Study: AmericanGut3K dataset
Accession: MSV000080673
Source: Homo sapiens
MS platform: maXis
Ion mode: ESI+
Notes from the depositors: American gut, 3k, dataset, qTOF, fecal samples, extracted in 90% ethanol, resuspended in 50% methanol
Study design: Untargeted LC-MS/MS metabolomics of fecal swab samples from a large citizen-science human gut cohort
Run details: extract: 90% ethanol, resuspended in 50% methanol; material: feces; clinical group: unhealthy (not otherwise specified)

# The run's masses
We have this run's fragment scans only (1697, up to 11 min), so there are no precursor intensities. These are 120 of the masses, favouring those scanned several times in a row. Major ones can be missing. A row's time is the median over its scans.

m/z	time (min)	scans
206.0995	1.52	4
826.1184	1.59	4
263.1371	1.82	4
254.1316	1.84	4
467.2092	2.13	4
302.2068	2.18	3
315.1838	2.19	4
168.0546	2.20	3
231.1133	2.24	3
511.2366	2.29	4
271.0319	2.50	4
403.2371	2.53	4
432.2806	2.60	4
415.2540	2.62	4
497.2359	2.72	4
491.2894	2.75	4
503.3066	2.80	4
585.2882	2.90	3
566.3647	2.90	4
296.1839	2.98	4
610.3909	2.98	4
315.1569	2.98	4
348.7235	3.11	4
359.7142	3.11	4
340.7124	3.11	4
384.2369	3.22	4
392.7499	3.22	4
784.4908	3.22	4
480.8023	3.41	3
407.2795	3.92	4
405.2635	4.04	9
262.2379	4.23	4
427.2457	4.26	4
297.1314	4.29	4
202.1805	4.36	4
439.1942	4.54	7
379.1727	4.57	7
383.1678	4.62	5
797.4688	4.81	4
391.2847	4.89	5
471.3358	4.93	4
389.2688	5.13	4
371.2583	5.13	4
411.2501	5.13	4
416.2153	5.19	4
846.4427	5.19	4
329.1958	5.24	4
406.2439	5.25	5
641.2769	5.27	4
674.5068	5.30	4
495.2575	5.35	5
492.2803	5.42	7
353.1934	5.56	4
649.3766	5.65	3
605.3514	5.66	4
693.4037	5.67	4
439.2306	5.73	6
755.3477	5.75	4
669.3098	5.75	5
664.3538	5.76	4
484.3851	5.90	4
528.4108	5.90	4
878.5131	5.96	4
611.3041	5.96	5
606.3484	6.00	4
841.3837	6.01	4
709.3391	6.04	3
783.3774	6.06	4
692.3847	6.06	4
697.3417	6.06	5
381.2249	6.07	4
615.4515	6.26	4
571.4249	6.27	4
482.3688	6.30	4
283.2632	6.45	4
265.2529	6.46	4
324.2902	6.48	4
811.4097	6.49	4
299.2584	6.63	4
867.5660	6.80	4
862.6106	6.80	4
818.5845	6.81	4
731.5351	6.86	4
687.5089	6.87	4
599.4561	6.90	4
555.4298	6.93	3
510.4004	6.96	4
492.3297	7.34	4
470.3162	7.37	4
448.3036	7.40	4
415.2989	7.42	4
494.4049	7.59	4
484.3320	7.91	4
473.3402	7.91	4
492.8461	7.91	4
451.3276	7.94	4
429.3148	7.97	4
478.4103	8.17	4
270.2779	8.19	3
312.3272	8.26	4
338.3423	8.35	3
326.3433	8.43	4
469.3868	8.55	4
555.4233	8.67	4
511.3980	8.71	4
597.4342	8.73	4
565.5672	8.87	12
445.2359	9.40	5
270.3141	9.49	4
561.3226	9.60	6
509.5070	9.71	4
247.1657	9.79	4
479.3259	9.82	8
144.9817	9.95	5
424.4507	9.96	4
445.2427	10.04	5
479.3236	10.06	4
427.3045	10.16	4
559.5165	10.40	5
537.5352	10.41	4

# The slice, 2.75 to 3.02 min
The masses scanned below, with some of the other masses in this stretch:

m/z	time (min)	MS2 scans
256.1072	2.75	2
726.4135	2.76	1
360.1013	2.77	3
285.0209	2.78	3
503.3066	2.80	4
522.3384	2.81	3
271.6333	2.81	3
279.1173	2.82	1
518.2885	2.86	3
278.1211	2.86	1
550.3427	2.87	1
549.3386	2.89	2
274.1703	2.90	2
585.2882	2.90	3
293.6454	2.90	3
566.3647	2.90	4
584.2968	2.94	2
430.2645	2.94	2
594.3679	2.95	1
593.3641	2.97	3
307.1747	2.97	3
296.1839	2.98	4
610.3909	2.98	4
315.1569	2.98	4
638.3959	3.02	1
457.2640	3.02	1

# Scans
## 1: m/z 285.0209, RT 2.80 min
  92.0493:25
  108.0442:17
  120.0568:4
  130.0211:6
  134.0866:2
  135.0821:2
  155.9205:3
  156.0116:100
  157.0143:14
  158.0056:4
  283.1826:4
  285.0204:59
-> Likely Sulfachloropyridazine, Nc1ccc(S(=O)(=O)Nc2ccc(Cl)nn2)cc1 (C10H9ClN4O2S, [M+H]+). Class: Benzene and substituted derivatives.
Possible structures for C10H9ClN4O2S [M+H]+ (probability):
- 89% Sulfachloropyridazine, Nc1ccc(S(=O)(=O)Nc2ccc(Cl)nn2)cc1
- 4% Sulfaclozine, Nc1ccc(S(=O)(=O)Nc2cncc(Cl)n2)cc1
- 7% something else
Peak formulas, by exact mass:
- 92.0493 = C6H6N+
- 108.0442 = C6H6NO+
- 156.0116 = C6H6NO2S+
- 285.0204 = precursor

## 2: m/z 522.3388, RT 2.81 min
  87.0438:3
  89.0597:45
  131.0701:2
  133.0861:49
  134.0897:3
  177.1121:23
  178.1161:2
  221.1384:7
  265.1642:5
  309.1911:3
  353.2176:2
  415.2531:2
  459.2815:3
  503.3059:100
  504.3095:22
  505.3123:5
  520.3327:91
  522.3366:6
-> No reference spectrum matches. Formula: undetermined. Fragments with one fitting formula: 89.0597 C4H9O2+. Commonly read as 89.0597 (polyethylene glycol unit), though other structures fit.

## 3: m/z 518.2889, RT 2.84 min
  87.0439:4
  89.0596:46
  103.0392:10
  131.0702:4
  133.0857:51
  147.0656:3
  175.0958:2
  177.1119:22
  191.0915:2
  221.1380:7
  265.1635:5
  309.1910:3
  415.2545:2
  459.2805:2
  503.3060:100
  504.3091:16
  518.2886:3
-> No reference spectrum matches. Formula: undetermined. Fragments with one fitting formula: 103.0392 C4H7O3+, 89.0596 C4H9O2+. Commonly read as 89.0596 (polyethylene glycol unit), though other structures fit.

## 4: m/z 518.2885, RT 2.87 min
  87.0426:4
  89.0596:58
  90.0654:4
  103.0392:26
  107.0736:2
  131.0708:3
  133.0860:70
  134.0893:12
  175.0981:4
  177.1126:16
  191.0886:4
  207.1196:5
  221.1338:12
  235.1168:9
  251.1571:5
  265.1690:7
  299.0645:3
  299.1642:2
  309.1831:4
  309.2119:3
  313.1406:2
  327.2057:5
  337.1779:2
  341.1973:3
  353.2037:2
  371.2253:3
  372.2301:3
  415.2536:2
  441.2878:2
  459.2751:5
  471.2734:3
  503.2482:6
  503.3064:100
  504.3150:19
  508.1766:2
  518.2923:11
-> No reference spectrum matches. Formula: undetermined. Fragments with one fitting formula: 103.0392 C4H7O3+, 89.0596 C4H9O2+. Commonly read as 89.0596 (polyethylene glycol unit), though other structures fit.

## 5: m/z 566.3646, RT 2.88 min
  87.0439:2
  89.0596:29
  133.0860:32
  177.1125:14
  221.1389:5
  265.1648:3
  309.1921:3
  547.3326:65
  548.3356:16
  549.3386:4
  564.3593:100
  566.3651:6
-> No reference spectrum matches. Formula: undetermined. Fragments with one fitting formula: 89.0596 C4H9O2+. Commonly read as 89.0596 (polyethylene glycol unit), though other structures fit.

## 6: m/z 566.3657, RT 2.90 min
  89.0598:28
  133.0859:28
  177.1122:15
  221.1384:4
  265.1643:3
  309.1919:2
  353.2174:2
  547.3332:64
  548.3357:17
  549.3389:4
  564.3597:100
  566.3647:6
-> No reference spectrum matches. Formula: undetermined. Fragments with one fitting formula: 89.0598 C4H9O2+. Commonly read as 89.0598 (polyethylene glycol unit), though other structures fit.

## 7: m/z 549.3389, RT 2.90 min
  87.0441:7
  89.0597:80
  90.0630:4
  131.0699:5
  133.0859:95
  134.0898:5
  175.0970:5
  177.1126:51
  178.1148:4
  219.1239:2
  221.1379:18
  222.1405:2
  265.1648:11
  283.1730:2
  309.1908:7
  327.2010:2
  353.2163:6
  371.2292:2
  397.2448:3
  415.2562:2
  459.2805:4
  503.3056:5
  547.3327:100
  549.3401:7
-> Tentative composition C24H51O13+. The selected precursor is its M+2 isotope peak.

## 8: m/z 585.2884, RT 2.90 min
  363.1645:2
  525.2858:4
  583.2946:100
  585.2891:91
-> Tentative composition C24H50KO13+. A better scan would help confirm this.

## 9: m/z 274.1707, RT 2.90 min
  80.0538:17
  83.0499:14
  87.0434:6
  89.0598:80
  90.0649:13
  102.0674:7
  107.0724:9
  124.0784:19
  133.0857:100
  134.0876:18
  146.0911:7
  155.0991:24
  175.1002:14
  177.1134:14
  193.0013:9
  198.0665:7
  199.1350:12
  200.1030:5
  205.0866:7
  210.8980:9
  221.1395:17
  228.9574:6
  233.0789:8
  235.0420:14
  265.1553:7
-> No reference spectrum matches. Formula: undetermined. Fragments with one fitting formula: 83.0499 C5H7O+.

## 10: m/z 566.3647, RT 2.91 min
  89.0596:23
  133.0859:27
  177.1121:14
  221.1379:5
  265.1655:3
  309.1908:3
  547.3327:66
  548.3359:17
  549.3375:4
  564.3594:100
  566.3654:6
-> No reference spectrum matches. Formula: undetermined. Fragments with one fitting formula: 89.0596 C4H9O2+. Commonly read as 89.0596 (polyethylene glycol unit), though other structures fit.

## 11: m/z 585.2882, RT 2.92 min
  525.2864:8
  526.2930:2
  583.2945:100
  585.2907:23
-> Tentative composition C24H50KO13+. A better scan would help confirm this. Some main peaks are unassigned, so the spectrum may be mixed.

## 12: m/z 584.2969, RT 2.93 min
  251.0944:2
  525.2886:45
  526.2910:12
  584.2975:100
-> Tentative composition C34H43NNaO6+.
Peak formulas, by exact mass:
- 525.2886 = C34H39NO4+•
- 584.2975 = precursor

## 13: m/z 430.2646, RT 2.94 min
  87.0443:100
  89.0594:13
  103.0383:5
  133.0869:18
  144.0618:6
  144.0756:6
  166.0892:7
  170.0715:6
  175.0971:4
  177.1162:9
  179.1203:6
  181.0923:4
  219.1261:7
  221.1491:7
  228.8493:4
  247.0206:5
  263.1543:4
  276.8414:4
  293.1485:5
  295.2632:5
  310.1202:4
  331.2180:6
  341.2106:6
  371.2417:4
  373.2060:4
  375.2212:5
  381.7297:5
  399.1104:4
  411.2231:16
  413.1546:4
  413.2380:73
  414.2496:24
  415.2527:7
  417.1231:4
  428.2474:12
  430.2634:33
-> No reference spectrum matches. Formula: undetermined. Precursor loses NH3 to 413.2380. Fragments with one fitting formula: 144.0756 C5H10N3O2+, 89.0594 C4H9O2+, 87.0443 C4H7O2+.

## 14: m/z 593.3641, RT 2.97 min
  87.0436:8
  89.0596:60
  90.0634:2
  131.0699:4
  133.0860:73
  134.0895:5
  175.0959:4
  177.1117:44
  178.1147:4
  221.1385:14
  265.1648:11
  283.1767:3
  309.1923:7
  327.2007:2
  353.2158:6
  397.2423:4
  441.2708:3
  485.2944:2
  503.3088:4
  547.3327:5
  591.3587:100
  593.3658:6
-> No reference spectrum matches. Formula: undetermined. Fragments with one fitting formula: 89.0596 C4H9O2+, 87.0436 C4H7O2+. Commonly read as 89.0596 (polyethylene glycol unit), though other structures fit.

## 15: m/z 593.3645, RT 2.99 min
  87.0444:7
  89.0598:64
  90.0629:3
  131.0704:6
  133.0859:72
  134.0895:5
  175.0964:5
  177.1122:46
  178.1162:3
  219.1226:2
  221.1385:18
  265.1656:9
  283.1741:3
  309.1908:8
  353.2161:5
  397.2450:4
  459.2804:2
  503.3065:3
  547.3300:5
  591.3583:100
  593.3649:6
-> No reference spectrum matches. Formula: undetermined. Fragments with one fitting formula: 131.0704 C6H11O3+, 89.0598 C4H9O2+, 87.0444 C4H7O2+. Commonly read as 89.0598 (polyethylene glycol unit), though other structures fit.

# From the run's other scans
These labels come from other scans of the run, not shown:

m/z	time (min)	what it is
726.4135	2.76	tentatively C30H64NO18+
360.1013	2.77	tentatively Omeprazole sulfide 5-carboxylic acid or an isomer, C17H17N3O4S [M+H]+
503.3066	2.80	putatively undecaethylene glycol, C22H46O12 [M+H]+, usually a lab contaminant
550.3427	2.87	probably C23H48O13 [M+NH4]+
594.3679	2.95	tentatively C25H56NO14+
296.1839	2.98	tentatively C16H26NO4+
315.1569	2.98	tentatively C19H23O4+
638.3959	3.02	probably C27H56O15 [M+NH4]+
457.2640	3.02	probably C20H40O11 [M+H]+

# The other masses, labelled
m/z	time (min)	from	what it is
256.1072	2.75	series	probably an ethoxylated polymer, in a series 44.026 Da apart in neutral mass
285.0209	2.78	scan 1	likely Sulfachloropyridazine, C10H9ClN4O2S [M+H]+, often an added standard
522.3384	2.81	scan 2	unknown
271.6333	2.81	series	probably an ethoxylated polymer, in a series 44.026 Da apart in neutral mass
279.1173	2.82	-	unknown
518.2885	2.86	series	probably an ethoxylated polymer, in a series 44.026 Da apart in neutral mass
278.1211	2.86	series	probably an ethoxylated polymer, in a series 44.026 Da apart in neutral mass
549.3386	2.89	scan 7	perhaps an isotope peak of C24H51O13+
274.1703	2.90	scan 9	unknown
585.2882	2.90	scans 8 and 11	tentatively C24H50KO13+
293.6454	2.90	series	probably an ethoxylated polymer, in a series 44.026 Da apart in neutral mass
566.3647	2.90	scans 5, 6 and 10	unknown
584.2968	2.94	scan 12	tentatively C34H43NNaO6+
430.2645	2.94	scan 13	unknown
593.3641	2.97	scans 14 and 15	unknown
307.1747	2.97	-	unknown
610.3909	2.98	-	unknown